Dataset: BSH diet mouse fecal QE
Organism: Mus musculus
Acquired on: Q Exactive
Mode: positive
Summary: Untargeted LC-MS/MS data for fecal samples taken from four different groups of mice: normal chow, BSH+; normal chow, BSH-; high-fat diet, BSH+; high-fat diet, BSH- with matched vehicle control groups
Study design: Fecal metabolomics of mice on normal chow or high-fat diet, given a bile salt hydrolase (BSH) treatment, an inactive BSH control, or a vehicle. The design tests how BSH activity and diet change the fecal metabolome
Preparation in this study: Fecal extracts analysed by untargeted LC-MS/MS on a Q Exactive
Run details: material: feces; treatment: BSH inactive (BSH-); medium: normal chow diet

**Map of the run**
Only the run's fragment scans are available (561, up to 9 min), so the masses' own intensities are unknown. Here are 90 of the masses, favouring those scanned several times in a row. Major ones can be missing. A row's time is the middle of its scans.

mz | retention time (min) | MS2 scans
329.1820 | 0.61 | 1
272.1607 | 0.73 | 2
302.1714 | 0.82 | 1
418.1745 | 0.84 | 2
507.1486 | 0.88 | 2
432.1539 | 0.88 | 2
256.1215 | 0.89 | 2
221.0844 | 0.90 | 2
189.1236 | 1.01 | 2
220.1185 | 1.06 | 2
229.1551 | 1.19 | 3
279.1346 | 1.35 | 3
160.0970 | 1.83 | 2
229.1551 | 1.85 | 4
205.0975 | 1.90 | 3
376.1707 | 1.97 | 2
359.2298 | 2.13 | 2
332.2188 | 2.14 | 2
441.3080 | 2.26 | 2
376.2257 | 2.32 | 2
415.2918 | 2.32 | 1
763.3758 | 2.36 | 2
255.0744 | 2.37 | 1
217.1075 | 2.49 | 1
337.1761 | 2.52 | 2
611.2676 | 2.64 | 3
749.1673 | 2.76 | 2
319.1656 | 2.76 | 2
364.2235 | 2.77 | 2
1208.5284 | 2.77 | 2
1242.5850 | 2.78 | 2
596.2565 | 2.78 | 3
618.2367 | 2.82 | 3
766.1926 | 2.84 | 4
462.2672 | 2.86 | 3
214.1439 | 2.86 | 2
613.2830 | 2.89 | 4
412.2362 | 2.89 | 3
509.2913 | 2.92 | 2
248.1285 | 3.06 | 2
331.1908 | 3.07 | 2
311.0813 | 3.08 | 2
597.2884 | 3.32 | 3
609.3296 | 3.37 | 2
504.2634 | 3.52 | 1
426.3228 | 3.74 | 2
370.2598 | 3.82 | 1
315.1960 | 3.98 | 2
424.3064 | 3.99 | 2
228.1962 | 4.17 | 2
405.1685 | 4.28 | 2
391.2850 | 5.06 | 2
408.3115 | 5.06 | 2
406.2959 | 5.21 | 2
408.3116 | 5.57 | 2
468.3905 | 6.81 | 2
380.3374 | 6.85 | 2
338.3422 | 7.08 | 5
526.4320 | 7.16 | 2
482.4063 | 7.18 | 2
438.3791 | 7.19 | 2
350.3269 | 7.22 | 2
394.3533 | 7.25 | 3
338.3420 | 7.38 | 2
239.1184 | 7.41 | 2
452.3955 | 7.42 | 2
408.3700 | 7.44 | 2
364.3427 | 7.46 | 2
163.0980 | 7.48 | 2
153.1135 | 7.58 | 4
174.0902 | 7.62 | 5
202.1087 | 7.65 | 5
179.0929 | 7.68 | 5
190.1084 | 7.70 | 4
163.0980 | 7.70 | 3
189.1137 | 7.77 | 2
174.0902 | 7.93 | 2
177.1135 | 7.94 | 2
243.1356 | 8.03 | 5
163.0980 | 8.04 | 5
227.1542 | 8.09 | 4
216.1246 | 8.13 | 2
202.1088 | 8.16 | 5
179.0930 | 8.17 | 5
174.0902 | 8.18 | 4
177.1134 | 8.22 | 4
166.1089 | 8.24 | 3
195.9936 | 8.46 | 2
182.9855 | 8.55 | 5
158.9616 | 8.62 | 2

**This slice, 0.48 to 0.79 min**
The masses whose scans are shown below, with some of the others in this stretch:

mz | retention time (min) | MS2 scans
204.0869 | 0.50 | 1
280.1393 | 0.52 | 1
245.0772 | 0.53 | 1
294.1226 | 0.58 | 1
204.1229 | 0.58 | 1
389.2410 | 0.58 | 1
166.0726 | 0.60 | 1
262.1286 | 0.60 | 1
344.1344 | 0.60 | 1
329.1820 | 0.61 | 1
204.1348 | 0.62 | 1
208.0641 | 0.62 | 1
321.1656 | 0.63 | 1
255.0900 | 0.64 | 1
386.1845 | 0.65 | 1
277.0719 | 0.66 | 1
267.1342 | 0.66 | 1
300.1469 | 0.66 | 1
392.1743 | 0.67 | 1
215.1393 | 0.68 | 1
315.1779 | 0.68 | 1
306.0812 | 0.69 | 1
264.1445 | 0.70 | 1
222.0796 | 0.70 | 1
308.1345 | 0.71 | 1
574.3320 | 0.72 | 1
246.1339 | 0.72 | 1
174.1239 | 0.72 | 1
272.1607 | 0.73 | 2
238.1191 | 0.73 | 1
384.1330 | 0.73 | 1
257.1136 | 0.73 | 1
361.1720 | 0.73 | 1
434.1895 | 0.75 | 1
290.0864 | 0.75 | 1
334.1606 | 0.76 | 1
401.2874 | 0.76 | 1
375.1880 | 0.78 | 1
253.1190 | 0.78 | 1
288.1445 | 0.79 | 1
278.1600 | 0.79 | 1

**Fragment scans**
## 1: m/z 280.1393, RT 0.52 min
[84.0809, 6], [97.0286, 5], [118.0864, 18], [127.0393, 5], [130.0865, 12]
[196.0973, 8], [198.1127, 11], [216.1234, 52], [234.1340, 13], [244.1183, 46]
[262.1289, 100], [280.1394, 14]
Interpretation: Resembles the [M+H]+ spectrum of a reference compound (CC(C)CC(NC(C=O)C(O)C(O)C(O)CO)C(=O)O, m/z 294.1547); the precursor differs by -CH2. Ion C11H22NO7+, neutral C11H21NO7. Likely change: one CH2 fewer (demethylated form or lower homolog). The link is tentative.
Assigned peaks: 97.0286 = C5H5O2+; 118.0864 = C5H12NO2+; 127.0393 = C6H7O3+; 196.0973 = C10H14NO3+; 198.1127 = C10H16NO3+; 216.1234 = C10H18NO4+ loss of CH2O2 + H2O; 234.1340 = C10H20NO5+ loss of CH2O2; 244.1183 = C11H18NO5+ loss of 2 H2O; 262.1289 = C11H20NO6+ loss of H2O; 280.1394 = precursor

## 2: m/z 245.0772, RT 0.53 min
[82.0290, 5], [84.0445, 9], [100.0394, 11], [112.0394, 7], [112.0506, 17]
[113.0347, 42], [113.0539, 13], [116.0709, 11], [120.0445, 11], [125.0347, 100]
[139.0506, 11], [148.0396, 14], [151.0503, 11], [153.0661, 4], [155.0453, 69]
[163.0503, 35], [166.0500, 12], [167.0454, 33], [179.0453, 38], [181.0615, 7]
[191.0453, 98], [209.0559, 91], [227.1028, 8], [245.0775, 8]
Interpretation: [M+H]+ of Pseudouridine (C9H12N2O6); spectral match. OCC1OC(c2cnc(O)nc2O)C(O)C1O. (Nucleosides, nucleotides, and analogues > Nucleoside and nucleotide analogues).
Assigned peaks: 82.0290 = C4H4NO+; 84.0445 = C4H6NO+; 100.0394 = C4H6NO2+; 112.0394 = C5H6NO2+; 120.0445 = C7H6NO+; 125.0347 = C5H5N2O2+; 139.0506 = C6H7N2O2+; 148.0396 = C8H6NO2+; 151.0503 = C7H7N2O2+ loss of C2H6O4; 153.0661 = C7H9N2O2+ loss of C2H4O4; 155.0453 = C6H7N2O3+ loss of C3H6O3; 163.0503 = C8H7N2O2+; 166.0500 = C8H8NO3+ loss of CH5NO3; 167.0454 = C7H7N2O3+ loss of C2H6O3; 179.0453 = C8H7N2O3+; 181.0615 = C8H9N2O3+ loss of CH2O2 + H2O; 191.0453 = C9H7N2O3+ loss of 3 H2O; 209.0559 = C9H9N2O4+ loss of 2 H2O; 245.0775 = precursor

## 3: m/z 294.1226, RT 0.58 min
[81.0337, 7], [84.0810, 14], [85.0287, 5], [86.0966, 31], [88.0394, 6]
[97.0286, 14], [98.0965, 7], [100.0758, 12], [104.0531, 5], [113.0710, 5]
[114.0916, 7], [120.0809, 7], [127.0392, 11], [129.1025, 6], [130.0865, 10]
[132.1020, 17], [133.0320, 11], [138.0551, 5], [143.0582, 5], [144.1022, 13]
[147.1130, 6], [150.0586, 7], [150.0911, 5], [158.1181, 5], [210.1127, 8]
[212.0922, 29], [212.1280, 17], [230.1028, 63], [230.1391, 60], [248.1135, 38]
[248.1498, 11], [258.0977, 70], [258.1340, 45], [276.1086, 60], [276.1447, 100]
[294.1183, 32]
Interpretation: Small ions: 147.1130 C6H15N2O2+, 144.1022 C7H14NO2+, 138.0551 C7H8NO2+, 132.1020 C6H14NO2+, 130.0865 C6H12NO2+, 129.1025 C6H13N2O+, 127.0392 C6H7O3+, 120.0809 C8H10N+, 114.0916 C6H12NO+, 100.0758 C5H10NO+, 98.0965 C6H12N+, 97.0286 C5H5O2+, 88.0394 C3H6NO2+, 86.0966 C5H12N+, 84.0810 C5H10N+, 81.0337 C5H5O+. Possible markers: 86.0966 (leucine or isoleucine immonium).

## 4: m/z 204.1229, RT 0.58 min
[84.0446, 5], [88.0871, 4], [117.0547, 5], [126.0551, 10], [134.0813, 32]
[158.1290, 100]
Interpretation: Ion formula probably C9H18NO4+.

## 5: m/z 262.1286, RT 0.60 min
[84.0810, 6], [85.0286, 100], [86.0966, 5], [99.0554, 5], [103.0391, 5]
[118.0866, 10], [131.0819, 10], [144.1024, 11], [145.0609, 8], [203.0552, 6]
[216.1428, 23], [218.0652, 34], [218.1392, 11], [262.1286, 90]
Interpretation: acylcarnitine; CAR 4:1;O2; C11H19NO6; [M+H]+.
Assigned peaks: 84.0810 = C5H10N+; 85.0286 = C4H5O2+; 86.0966 = C5H12N+; 103.0391 = C4H7O3+; 118.0866 = C5H12NO2+; 144.1024 = C7H14NO2+; 203.0552 = C8H11O6+ loss of C3H9N; 218.0652 = C8H12NO6+ loss of C3H8; 218.1392 = C10H20NO4+ loss of CO2; 262.1286 = precursor

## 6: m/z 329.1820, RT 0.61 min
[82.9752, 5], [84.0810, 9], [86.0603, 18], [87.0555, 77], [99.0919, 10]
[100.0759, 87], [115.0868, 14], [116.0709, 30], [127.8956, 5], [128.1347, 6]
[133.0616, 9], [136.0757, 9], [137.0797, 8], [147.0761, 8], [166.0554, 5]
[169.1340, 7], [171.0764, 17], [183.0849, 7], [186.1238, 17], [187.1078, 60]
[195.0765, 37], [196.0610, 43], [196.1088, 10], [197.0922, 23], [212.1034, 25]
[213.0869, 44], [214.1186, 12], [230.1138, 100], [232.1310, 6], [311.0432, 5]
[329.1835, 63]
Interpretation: Ion C14H25N4O5+, likely [M+H]+ of C14H24N4O5; structure open.
Assigned peaks: 84.0810 = C5H10N+; 86.0603 = C4H8NO+; 87.0555 = C3H7N2O+; 99.0919 = C5H11N2+; 100.0759 = C5H10NO+; 115.0868 = C5H11N2O+; 116.0709 = C5H10NO2+; 133.0616 = C4H9N2O3+; 136.0757 = C8H10NO+; 147.0761 = C5H11N2O3+; 169.1340 = C9H17N2O+; 171.0764 = C7H11N2O3+; 186.1238 = C8H16N3O2+; 187.1078 = C8H15N2O3+; 195.0765 = C9H11N2O3+; 196.0610 = C9H10NO4+; 196.1088 = C9H14N3O2+; 197.0922 = C9H13N2O3+; 212.1034 = C9H14N3O3+; 213.0869 = C9H13N2O4+; 214.1186 = C9H16N3O3+; 230.1138 = C9H16N3O4+ loss of C5H9NO; 329.1835 = precursor
Candidates for C14H24N4O5 [M+H]+, with the chance of each: Val-Asn-Pro, CC(C)C(N)C(=O)NC(CC(N)=O)C(=O)N1CCCC1C(=O)O (0.15); NCCCCC(=O)NC(CC(N)=O)C(=O)N1CCCC1C(=O)O (in silico) (0.08); none of these (0.77)

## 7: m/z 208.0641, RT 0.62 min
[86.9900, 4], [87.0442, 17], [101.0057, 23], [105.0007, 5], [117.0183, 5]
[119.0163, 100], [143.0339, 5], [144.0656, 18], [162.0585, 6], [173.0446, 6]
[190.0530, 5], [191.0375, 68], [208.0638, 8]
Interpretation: Ion C7H14NO4S+, likely [M+H]+ of C7H13NO4S; structure open. Likely class: Carboxylic acids and derivatives.
Assigned peaks: 86.9900 = C3H3OS+; 87.0442 = C4H7O2+; 101.0057 = C4H5OS+; 105.0007 = C3H5O2S+; 117.0183 = C4H5O4+ loss of C3H9NS; 119.0163 = C4H7O2S+ loss of C3H7NO2; 143.0339 = C6H7O4+; 144.0656 = C6H10NO3+ loss of CH4OS; 162.0585 = C6H12NO2S+ loss of CH2O2; 190.0530 = C7H12NO3S+ loss of H2O; 191.0375 = C7H11O4S+ loss of NH3; 208.0638 = precursor
Candidates for C7H13NO4S [M+H]+, with the chance of each: Isobuteine, CC(CSCC(N)C(=O)O)C(=O)O (0.28); 4-[(2R)-2-amino-2-carboxyethyl]sulfanylbutanoic acid, NC(CSCCCC(=O)O)C(=O)O (in silico) (0.03); none of these (0.69)

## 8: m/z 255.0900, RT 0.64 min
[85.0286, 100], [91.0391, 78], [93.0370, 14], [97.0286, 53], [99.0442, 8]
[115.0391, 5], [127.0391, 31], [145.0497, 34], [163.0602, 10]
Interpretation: Ion C9H19O6S+, likely [M+H]+ of C9H18O6S; structure open.
Assigned peaks: 85.0286 = C4H5O2+; 91.0391 = C3H7O3+; 93.0370 = C3H9OS+; 97.0286 = C5H5O2+; 99.0442 = C5H7O2+; 115.0391 = C5H7O3+; 127.0391 = C6H7O3+; 145.0497 = C6H9O4+; 163.0602 = C6H11O5+ loss of C3H8OS

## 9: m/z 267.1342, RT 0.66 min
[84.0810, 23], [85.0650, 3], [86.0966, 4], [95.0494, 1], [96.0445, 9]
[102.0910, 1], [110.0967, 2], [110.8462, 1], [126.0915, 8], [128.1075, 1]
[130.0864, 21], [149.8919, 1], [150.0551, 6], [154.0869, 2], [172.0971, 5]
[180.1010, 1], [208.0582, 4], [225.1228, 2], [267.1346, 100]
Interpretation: Ion C13H19N2O4+, likely [M+H]+ of C13H18N2O4; structure open. Likely class: Carboxylic acids and derivatives.
Assigned peaks: 84.0810 = C5H10N+; 85.0650 = C5H9O+; 86.0966 = C5H12N+; 95.0494 = C6H7O+; 96.0445 = C5H6NO+; 102.0910 = C5H12NO+; 110.0967 = C7H12N+; 126.0915 = C7H12NO+; 128.1075 = C7H14NO+; 130.0864 = C6H12NO2+; 150.0551 = C8H8NO2+; 154.0869 = C8H12NO2+; 172.0971 = C8H14NO3+ loss of C5H5NO; 225.1228 = C11H17N2O3+ loss of C2H2O; 267.1346 = precursor
Candidates for C13H18N2O4 [M+H]+, with the chance of each: CC(=O)NC(CCCCn1ccc(=O)cc1)C(=O)O (in silico) (0.12); CC(=O)NC(CCCC[n+]1cccc(O)c1)C(=O)[O-] (in silico) (0.03); none of these (0.85)

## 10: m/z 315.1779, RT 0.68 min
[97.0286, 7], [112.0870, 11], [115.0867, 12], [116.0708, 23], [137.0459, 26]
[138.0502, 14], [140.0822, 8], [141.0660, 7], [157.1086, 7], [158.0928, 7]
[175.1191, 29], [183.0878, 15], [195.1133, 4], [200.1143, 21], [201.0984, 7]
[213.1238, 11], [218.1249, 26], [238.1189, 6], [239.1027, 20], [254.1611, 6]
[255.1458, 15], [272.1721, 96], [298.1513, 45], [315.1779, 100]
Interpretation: Ion C12H23N6O4+, likely [M+H]+ of C12H22N6O4; structure open. Likely class: Polypeptides.
Assigned peaks: 97.0286 = C5H5O2+; 112.0870 = C5H10N3+; 115.0867 = C5H11N2O+; 116.0708 = C5H10NO2+; 137.0459 = C5H5N4O+; 140.0822 = C6H10N3O+; 141.0660 = C6H9N2O2+; 157.1086 = C6H13N4O+; 158.0928 = C6H12N3O2+; 175.1191 = C6H15N4O2+; 183.0878 = C7H11N4O2+; 195.1133 = C10H15N2O2+; 200.1143 = C7H14N5O2+; 201.0984 = C7H13N4O3+; 213.1238 = C10H17N2O3+; 218.1249 = C7H16N5O3+ loss of C5H7NO; 238.1189 = C11H16N3O3+ loss of CH7N3O; 254.1611 = C11H20N5O2+ loss of CH3NO2; 255.1458 = C11H19N4O3+ loss of CH4N2O; 272.1721 = C11H22N5O3+ loss of HNCO; 298.1513 = C12H20N5O4+ loss of NH3; 315.1779 = precursor

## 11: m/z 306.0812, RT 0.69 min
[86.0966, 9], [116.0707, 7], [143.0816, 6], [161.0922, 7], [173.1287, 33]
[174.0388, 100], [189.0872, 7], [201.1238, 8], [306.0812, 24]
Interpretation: The ion is C10H13N5NaO5+. Another ion of the same compound would help confirm this.
Assigned peaks: 116.0707 = C5H10NO2+; 143.0816 = C6H11N2O2+; 174.0388 = C5H5N5NaO+; 189.0872 = C7H13N2O4+; 306.0812 = precursor

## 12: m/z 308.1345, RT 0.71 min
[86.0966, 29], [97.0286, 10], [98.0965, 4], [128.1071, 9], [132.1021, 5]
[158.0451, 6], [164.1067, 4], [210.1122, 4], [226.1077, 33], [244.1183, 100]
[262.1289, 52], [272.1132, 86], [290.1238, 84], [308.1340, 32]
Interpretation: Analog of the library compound (CC(C)CC(NC(C=O)C(O)C(O)C(O)CO)C(=O)O); mass difference +13.9793, +O -H2. Likely C12H21NO8, observed as [M+H]+. Reads as CH2 oxidized to a carbonyl. The formula is firmer than the structure.
Assigned peaks: 86.0966 = C5H12N+; 97.0286 = C5H5O2+; 128.1071 = C7H14NO+; 132.1021 = C6H14NO2+; 158.0451 = C6H8NO4+; 164.1067 = C10H14NO+; 210.1122 = C11H16NO3+; 226.1077 = C11H16NO4+; 244.1183 = C11H18NO5+ loss of CH2O2 + H2O; 262.1289 = C11H20NO6+ loss of CH2O2; 272.1132 = C12H18NO6+ loss of 2 H2O; 290.1238 = C12H20NO7+ loss of H2O; 308.1340 = precursor

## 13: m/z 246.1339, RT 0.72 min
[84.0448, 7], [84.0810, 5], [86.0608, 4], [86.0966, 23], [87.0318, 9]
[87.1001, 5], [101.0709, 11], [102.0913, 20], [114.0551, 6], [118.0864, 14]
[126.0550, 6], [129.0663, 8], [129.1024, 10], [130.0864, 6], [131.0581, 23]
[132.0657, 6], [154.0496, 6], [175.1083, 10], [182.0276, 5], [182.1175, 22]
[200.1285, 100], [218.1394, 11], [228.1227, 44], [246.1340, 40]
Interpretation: The ion is C11H20NO5+. Likely class: Carboxylic acids and derivatives.
Assigned peaks: 84.0448 = C4H6NO+; 84.0810 = C5H10N+; 86.0608 = C4H8NO+; 86.0966 = C5H12N+; 102.0913 = C5H12NO+; 114.0551 = C5H8NO2+; 118.0864 = C5H12NO2+; 126.0550 = C6H8NO2+; 130.0864 = C6H12NO2+; 132.0657 = C5H10NO3+; 182.1175 = C10H16NO2+ loss of CH2O2 + H2O; 200.1285 = C10H18NO3+ loss of CH2O2; 218.1394 = C10H20NO4+ loss of CO; 228.1227 = C11H18NO4+ loss of H2O; 246.1340 = precursor

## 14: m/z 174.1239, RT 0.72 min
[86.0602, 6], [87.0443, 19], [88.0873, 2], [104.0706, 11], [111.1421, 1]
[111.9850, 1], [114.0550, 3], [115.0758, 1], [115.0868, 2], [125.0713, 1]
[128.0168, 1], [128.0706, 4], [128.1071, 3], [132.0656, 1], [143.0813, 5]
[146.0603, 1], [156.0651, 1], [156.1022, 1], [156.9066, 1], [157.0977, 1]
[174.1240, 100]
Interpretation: Ion C7H16N3O2+, likely [M+H]+ of C7H15N3O2; structure open. Likely class: Carboxylic acids and derivatives.
Assigned peaks: 86.0602 = C4H8NO+ loss of C3H8N2O; 87.0443 = C4H7O2+ loss of C3H9N3; 88.0873 = C3H10N3+ loss of C4H6O2; 104.0706 = C4H10NO2+ loss of C3H6N2; 114.0550 = C5H8NO2+ loss of C2H8N2; 115.0758 = C6H11O2+ loss of CH5N3; 115.0868 = C5H11N2O+ loss of C2H5NO; 125.0713 = C6H9N2O+; 128.0706 = C6H10NO2+ loss of CH6N2; 143.0813 = C6H11N2O2+ loss of CH5N; 157.0977 = C7H13N2O2+ loss of NH3; 174.1240 = precursor
Candidates for C7H15N3O2 [M+H]+, with the chance of each: CN=C(NC)NCCCC(=O)O (in silico) (0.23); none of these (0.77)

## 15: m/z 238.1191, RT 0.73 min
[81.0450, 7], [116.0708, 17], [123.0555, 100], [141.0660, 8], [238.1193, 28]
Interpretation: Ion C11H16N3O3+, likely [M+H]+ of C11H15N3O3; structure open. Likely class: Carboxylic acids and derivatives.
Assigned peaks: 81.0450 = C4H5N2+; 116.0708 = C5H10NO2+; 123.0555 = C6H7N2O+; 141.0660 = C6H9N2O2+ loss of C5H7NO; 238.1193 = precursor
Candidates for C11H15N3O3 [M+H]+, with the chance of each: O=C(O)C1CCCN1C(=O)CCc1c[nH]cn1 (in silico) (0.21); none of these (0.79)

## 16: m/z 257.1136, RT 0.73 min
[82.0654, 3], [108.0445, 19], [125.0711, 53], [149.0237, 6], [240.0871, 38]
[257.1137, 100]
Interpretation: The ion is C11H17N2O5+.
Assigned peaks: 82.0654 = C5H8N+; 108.0445 = C6H6NO+; 125.0711 = C6H9N2O+; 149.0237 = C8H5O3+; 240.0871 = C11H14NO5+ loss of NH3; 257.1137 = precursor

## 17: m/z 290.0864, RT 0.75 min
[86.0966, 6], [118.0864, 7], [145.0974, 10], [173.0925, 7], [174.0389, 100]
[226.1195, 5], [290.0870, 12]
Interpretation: The ion is C10H13N5NaO4+. Another ion of the same compound would help confirm this.
Assigned peaks: 173.0925 = C7H13N2O3+; 174.0389 = C5H5N5NaO+; 290.0870 = precursor

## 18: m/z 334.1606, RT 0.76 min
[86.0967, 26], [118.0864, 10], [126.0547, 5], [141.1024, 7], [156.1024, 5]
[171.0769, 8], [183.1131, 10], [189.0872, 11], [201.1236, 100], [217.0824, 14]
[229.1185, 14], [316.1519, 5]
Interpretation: Ion C13H24N3O7+, likely [M+H]+ of C13H23N3O7; structure open.
Assigned peaks: 86.0967 = C5H12N+; 118.0864 = C5H12NO2+; 126.0547 = C6H8NO2+; 141.1024 = C7H13N2O+; 156.1024 = C8H14NO2+; 171.0769 = C7H11N2O3+; 183.1131 = C9H15N2O2+; 189.0872 = C7H13N2O4+; 201.1236 = C9H17N2O3+; 217.0824 = C8H13N2O5+; 229.1185 = C10H17N2O4+; 316.1519 = C13H22N3O6+ loss of H2O

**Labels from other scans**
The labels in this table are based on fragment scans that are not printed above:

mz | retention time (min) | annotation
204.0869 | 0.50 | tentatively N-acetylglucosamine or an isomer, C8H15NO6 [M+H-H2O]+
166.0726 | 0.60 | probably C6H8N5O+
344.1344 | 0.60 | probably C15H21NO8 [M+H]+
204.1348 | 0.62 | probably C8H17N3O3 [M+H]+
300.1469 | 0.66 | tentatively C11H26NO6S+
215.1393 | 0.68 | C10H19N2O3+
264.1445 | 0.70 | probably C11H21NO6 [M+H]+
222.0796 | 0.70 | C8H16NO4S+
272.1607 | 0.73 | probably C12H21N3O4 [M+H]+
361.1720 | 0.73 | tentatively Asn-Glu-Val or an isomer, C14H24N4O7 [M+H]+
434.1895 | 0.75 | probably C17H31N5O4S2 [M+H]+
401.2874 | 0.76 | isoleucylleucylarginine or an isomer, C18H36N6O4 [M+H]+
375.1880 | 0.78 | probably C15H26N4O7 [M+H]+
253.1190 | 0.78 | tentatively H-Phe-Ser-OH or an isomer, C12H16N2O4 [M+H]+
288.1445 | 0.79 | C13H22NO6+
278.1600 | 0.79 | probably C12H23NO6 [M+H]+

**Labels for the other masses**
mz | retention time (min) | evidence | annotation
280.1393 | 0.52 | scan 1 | probably C11H21NO7 [M+H]+
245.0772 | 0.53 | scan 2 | putatively Pseudouridine, C9H12N2O6 [M+H]+
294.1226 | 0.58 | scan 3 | not assigned
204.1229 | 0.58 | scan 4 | tentatively C9H18NO4+
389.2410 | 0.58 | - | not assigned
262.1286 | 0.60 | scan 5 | CAR 4:1;O2, C11H19NO6 [M+H]+
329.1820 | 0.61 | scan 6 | probably C14H24N4O5 [M+H]+
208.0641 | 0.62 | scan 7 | probably C7H13NO4S [M+H]+
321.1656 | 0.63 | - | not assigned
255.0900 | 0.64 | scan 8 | probably C9H18O6S [M+H]+
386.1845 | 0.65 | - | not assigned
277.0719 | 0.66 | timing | probably [M+Na]+ of the molecule that gives 255.0900 (C9H18O6S)
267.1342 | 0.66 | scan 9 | probably C13H18N2O4 [M+H]+
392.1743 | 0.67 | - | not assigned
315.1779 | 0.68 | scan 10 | probably C12H22N6O4 [M+H]+
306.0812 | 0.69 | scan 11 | probably C10H13N5NaO5+
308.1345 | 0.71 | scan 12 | probably C12H21NO8 [M+H]+
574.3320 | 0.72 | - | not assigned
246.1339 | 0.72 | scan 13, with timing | probably [M+H-H2O]+ of the molecule that gives 264.1445 (C11H21NO6)
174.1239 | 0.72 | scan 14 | probably C7H15N3O2 [M+H]+
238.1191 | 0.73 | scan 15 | probably C11H15N3O3 [M+H]+
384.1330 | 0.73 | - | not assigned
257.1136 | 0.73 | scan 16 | C11H17N2O5+
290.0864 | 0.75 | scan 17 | probably C10H13N5NaO4+
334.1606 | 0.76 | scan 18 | probably C13H23N3O7 [M+H]+

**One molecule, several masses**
- At 0.64 min, 2 masses probably come from one molecule, C9H18O6S: 255.0900 [M+H]+ and 277.0719 [M+Na]+.
- At 0.70 min, 2 masses probably come from one molecule, C11H21NO6: 264.1445 [M+H]+ and 246.1339 [M+H-H2O]+.